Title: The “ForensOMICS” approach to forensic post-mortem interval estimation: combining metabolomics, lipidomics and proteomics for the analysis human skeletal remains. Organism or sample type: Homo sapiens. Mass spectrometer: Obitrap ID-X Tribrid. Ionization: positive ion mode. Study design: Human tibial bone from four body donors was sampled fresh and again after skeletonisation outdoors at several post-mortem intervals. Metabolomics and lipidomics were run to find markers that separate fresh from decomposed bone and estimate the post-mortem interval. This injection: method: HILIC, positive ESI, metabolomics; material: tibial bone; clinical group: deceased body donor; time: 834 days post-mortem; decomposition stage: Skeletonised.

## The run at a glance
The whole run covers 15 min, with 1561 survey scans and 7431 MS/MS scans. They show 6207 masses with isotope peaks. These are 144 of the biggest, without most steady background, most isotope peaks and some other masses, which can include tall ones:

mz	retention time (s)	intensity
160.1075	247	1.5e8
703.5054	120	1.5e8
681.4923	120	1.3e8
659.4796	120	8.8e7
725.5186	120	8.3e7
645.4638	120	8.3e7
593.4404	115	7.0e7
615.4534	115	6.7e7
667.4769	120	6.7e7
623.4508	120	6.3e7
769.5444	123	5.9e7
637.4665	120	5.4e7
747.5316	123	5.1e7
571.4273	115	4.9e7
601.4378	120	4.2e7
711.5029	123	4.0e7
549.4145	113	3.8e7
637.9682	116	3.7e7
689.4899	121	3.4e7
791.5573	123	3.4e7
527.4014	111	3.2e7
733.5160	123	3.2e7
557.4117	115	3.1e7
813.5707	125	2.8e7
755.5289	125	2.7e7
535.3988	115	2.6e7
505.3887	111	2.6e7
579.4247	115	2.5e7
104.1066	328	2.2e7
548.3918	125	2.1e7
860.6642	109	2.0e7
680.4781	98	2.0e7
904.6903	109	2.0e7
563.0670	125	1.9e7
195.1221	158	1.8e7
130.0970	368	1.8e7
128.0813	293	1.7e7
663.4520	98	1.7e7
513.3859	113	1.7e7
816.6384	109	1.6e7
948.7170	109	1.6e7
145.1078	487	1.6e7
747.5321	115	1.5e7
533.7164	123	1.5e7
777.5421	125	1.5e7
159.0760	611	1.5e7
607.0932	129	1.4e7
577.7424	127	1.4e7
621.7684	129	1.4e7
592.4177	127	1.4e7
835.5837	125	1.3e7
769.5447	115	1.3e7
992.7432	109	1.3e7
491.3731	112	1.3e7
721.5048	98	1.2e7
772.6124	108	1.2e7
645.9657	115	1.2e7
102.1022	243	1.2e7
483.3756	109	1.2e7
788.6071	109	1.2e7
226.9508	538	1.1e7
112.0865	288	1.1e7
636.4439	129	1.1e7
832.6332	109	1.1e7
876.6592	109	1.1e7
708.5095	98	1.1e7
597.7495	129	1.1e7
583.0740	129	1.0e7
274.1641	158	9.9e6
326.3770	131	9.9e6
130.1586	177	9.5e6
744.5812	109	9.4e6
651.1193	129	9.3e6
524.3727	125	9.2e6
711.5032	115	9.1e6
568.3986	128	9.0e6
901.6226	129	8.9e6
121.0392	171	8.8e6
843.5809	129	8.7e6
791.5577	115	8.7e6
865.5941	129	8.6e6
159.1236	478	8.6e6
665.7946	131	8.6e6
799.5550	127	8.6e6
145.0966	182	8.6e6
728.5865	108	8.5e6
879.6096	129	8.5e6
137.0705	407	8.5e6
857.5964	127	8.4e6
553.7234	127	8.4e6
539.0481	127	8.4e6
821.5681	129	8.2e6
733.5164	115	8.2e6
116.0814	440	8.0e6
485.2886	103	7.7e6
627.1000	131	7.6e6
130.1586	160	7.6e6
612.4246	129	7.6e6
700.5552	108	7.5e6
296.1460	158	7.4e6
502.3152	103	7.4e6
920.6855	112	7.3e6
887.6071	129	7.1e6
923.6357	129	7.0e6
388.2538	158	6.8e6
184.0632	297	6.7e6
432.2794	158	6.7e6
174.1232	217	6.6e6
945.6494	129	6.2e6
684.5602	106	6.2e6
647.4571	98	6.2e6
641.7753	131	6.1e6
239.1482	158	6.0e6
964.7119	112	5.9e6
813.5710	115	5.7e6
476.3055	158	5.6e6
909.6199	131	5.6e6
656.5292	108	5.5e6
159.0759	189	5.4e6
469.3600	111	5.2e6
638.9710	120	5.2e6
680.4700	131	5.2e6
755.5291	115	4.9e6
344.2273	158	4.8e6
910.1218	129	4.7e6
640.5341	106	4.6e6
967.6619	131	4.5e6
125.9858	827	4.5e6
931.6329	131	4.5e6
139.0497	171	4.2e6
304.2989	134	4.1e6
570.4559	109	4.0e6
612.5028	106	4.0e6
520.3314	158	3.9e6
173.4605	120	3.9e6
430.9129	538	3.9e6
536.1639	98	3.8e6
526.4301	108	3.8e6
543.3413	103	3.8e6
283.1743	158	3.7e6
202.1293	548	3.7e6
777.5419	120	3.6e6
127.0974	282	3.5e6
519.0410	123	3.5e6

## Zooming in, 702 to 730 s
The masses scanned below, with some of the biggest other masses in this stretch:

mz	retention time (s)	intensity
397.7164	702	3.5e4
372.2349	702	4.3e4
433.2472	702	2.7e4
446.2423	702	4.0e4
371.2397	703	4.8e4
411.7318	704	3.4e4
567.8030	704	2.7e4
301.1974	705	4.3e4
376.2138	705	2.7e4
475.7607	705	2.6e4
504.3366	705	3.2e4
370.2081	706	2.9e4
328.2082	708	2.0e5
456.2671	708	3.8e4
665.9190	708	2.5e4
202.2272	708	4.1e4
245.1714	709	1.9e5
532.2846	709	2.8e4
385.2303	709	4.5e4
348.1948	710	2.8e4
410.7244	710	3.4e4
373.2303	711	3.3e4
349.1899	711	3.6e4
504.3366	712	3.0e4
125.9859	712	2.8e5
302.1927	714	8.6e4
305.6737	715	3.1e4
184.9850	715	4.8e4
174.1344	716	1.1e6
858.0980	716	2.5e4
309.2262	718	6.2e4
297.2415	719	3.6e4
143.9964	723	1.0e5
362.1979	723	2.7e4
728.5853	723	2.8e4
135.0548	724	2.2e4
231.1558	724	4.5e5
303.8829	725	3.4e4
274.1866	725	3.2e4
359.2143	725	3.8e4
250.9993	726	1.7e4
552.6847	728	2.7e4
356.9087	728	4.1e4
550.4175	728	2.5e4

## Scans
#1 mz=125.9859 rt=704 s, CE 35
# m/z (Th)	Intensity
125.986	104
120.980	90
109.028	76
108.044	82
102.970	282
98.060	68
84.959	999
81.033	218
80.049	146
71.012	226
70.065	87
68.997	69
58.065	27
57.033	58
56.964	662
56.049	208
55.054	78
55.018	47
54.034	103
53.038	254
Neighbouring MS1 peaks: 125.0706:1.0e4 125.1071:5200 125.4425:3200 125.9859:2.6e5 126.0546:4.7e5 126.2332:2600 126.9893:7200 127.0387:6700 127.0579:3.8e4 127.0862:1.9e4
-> Likely calcium adduct ion: CaC3H4NO2+. The spectrum may be mixed.

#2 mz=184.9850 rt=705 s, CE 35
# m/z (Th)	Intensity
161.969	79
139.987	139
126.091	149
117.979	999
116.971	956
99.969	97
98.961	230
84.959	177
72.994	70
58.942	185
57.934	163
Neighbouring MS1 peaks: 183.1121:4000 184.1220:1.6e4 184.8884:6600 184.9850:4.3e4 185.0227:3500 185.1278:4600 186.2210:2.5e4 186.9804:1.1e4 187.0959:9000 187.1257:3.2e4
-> Reads as inorganic or metal-containing ion.

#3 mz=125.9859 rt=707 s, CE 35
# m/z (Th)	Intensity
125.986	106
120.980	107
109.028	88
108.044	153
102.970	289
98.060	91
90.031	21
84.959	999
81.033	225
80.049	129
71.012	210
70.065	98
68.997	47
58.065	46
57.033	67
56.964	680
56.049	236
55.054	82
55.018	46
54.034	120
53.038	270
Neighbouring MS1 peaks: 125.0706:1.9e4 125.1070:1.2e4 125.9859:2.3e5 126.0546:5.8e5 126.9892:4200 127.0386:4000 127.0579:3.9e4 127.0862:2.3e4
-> Likely calcium adduct ion: CaC3H4NO2+. The spectrum may be mixed.

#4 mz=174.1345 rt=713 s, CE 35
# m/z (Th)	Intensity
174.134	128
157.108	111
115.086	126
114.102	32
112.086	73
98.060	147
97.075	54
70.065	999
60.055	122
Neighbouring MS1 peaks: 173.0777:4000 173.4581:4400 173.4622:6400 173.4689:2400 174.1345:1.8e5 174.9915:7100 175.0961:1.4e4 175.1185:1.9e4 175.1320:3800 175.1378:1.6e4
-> Level 3: related to the [M+H]+ ion of Arginine, N=C(N)NCCCC(N)C(=O)O, with +HN -O (-0.9840 Da). Likely C6H15N5O, observed as [M+H]+. Likely change: O replaced by NH (such as acid to amide). The link is tentative.
Assigned peaks:
70.065: C4H8N+
97.075: C5H9N2+
112.086: C5H10N3+
114.102: C5H12N3+
115.086: C5H11N2O+
157.108: C6H13N4O+
174.134: C6H16N5O+ precursor

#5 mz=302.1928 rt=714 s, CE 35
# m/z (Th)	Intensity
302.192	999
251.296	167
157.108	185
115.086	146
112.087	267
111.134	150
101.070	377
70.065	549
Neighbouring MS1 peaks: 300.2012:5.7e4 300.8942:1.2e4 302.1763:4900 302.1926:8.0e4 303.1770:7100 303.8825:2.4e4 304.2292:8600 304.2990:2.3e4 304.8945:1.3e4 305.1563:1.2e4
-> Likely formula C11H23N7O3 ([M+H]+, ion C11H24N7O3+).
Assigned peaks:
70.065: C4H8N+
101.070: C4H9N2O+
112.087: C5H10N3+
115.086: C5H11N2O+
157.108: C6H13N4O+
302.192: C11H24N7O3+ precursor

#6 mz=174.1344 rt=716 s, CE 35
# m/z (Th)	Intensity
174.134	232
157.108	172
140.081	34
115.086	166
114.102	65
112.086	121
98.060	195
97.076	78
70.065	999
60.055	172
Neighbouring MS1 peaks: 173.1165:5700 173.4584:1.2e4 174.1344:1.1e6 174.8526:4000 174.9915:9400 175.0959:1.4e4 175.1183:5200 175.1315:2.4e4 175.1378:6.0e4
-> Level 3: related to the [M+H]+ ion of Arginine, N=C(N)NCCCC(N)C(=O)O, with +HN -O (-0.9840 Da). So [M+H]+ of C6H15N5O. Reads as O replaced by NH (such as acid to amide). The scaffold is a hypothesis.
Assigned peaks:
70.065: C4H8N+
97.076: C5H9N2+
112.086: C5H10N3+
114.102: C5H12N3+
115.086: C5H11N2O+
157.108: C6H13N4O+
174.134: C6H16N5O+ precursor

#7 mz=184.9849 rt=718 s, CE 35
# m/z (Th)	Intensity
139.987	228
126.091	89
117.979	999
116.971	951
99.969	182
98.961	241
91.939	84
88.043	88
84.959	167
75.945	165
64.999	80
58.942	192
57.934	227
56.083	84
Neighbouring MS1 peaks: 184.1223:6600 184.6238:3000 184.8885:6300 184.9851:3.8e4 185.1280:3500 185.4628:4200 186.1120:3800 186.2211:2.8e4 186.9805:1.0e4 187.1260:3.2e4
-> Reads as inorganic or metal-containing ion.

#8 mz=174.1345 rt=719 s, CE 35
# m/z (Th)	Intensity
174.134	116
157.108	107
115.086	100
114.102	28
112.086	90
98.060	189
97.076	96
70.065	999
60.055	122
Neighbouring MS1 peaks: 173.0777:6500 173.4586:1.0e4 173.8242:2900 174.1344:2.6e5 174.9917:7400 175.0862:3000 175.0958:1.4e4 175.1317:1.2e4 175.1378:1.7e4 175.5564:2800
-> Level 3: related to the [M+H]+ ion of Arginine, N=C(N)NCCCC(N)C(=O)O, with +HN -O (-0.9840 Da). Formula C6H15N5O, [M+H]+. The link is tentative.
Assigned peaks:
70.065: C4H8N+
97.076: C5H9N2+
112.086: C5H10N3+
114.102: C5H12N3+
115.086: C5H11N2O+
157.108: C6H13N4O+
174.134: C6H16N5O+ precursor

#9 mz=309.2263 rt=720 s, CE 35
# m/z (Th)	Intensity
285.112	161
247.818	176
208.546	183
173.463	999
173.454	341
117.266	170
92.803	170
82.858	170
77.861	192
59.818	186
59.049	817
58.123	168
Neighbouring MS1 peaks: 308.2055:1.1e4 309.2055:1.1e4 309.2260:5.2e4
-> Tentative composition C15H33O6+. Much of the strong signal is not assigned to this ion.

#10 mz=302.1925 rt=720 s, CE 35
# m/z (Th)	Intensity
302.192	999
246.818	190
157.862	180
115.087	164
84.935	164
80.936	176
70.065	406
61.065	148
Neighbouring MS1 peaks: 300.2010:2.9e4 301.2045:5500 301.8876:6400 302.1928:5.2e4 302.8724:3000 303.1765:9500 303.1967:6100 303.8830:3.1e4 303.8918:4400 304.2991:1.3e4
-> Likely formula C11H23N7O3 ([M+H]+, ion C11H24N7O3+). This scan alone may not settle the call.
Assigned peaks:
61.065: C3H9O+
70.065: C4H8N+
115.087: C5H11N2O+
302.192: C11H24N7O3+ precursor

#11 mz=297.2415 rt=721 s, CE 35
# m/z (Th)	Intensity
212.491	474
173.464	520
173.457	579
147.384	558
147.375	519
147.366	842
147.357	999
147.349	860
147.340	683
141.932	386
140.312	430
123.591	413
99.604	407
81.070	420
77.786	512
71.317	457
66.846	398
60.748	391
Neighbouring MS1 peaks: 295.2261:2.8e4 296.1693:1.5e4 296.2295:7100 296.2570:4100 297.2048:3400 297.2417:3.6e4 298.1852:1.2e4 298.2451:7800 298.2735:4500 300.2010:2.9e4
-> Composition C18H33O3+; not identified further. This scan alone may not settle the call. Much of the strong signal is not assigned to this ion.

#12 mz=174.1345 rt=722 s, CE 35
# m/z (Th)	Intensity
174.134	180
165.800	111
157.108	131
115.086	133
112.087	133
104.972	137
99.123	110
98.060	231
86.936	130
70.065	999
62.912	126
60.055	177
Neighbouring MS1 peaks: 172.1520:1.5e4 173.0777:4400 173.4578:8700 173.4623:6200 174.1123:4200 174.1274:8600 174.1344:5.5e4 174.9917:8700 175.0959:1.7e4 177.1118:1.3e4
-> Likely formula C6H15N5O ([M+H]+, ion C6H16N5O+).
Assigned peaks:
70.065: C4H8N+
112.087: C5H10N3+
115.086: C5H11N2O+
157.108: C6H13N4O+
174.134: C6H16N5O+ precursor
Chance of each structure for C6H15N5O [M+H]+:
2-amino-5-carbamimidamidopentanimidic acid, N=C(N)NCCCC(N)C(N)=O: 0.44
something else: 0.56

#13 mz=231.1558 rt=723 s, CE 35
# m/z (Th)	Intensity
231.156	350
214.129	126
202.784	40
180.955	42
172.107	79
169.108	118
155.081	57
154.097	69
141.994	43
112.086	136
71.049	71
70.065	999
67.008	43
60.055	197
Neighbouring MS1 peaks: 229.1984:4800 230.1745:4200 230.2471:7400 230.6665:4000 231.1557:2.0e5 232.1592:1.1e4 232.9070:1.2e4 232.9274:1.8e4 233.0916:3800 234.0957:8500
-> Likely formula C8H18N6O2 ([M+H]+, ion C8H19N6O2+). Likely class: Carboxylic acids and derivatives.
Assigned peaks:
70.065: C4H8N+
71.049: C4H7O+
112.086: C5H10N3+
154.097: C7H12N3O+
169.108: C7H13N4O+
172.107: C7H14N3O2+
214.129: C8H16N5O2+
231.156: C8H19N6O2+ precursor
Chance of each structure for C8H18N6O2 [M+H]+:
NC(=O)CNC(=O)C(N)CCCN=C(N)N: 0.17
something else: 0.83

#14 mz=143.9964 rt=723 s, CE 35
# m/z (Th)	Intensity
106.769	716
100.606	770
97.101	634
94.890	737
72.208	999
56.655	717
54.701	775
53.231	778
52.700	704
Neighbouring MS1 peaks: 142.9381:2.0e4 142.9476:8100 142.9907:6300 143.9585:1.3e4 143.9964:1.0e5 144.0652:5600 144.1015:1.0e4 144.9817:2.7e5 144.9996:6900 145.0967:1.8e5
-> Reads as inorganic or metal-containing ion. This scan alone may not settle the call.

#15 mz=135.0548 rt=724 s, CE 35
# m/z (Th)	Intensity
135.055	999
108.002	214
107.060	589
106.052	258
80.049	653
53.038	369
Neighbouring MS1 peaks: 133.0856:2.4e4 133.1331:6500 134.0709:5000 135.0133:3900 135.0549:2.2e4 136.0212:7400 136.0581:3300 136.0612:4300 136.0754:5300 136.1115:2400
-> Likely formula C7H6N2O ([M+H]+, ion C7H7N2O+).
Assigned peaks:
53.038: C4H5+
80.049: C5H6N+
106.052: C6H6N2+•
107.060: C6H7N2+
135.055: C7H7N2O+ precursor

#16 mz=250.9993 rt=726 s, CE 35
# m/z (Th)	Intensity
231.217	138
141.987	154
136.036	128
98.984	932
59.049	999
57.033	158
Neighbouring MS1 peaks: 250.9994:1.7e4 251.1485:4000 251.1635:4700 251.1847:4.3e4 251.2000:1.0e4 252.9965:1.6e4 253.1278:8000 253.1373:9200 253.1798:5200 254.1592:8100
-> Tentative composition C6H14Cl2O4P+. This scan alone may not settle the call. The spectrum may be mixed.
Assigned peaks:
57.033: C3H5O+
59.049: C3H7O+
Chance of each structure for C6H13Cl2O4P [M+H]+:
Bis-(1-chloro-2-propyl) phosphate, CC(CCl)OP(=O)(O)OC(C)CCl: 0.32
something else: 0.68

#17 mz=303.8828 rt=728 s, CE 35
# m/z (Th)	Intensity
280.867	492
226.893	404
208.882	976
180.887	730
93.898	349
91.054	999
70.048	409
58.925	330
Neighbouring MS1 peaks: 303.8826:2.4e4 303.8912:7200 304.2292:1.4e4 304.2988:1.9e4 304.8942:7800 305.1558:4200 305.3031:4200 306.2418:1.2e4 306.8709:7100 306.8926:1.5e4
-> Reads as inorganic or metal-containing ion. The spectrum may be mixed.

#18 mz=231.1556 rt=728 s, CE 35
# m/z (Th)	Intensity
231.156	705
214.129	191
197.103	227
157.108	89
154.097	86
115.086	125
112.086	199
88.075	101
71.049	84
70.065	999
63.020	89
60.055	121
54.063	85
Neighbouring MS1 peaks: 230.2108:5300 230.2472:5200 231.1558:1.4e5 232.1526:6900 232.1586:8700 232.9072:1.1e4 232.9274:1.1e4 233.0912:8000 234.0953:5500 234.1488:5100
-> Likely formula C8H18N6O2 ([M+H]+, ion C8H19N6O2+). Likely class: Carboxylic acids and derivatives.
Assigned peaks:
70.065: C4H8N+
71.049: C4H7O+
88.075: C4H10NO+
112.086: C5H10N3+
115.086: C5H11N2O+
154.097: C7H12N3O+
157.108: C6H13N4O+
214.129: C8H16N5O2+
231.156: C8H19N6O2+ precursor
Chance of each structure for C8H18N6O2 [M+H]+:
NC(=O)CNC(=O)C(N)CCCN=C(N)N: 0.16
something else: 0.84

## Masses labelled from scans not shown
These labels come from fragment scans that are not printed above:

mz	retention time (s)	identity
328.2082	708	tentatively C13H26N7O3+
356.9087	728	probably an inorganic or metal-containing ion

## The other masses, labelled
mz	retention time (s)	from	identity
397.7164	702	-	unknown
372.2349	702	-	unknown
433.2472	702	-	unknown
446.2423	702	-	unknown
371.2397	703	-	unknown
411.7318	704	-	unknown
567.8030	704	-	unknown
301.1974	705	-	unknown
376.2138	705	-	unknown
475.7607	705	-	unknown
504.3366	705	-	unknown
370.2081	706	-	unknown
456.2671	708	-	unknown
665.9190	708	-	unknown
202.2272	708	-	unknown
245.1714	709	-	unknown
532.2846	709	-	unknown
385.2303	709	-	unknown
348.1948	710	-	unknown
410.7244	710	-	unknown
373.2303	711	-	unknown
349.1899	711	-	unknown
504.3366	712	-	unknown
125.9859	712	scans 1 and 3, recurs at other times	probably a calcium adduct ion (perhaps background, or a peak's tail)
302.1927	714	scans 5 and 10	probably C11H23N7O3 [M+H]+
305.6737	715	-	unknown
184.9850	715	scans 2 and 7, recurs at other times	probably an inorganic or metal-containing ion (perhaps background, or a peak's tail)
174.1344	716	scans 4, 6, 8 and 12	probably C6H15N5O [M+H]+
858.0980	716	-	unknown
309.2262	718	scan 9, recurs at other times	tentatively C15H33O6+ (the spectrum may be mixed) (perhaps background, or a peak's tail)
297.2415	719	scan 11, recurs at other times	probably C18H33O3+ (the spectrum may be mixed) (perhaps background, or a peak's tail)
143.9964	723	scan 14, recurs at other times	probably an inorganic or metal-containing ion (perhaps background, or a peak's tail)
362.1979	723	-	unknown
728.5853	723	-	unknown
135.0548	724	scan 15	probably C7H6N2O [M+H]+
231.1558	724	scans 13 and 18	probably C8H18N6O2 [M+H]+
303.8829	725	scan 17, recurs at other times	probably an inorganic or metal-containing ion (perhaps background, or a peak's tail)
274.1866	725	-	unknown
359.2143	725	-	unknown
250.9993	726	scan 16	tentatively C6H14Cl2O4P+ (the spectrum may be mixed)
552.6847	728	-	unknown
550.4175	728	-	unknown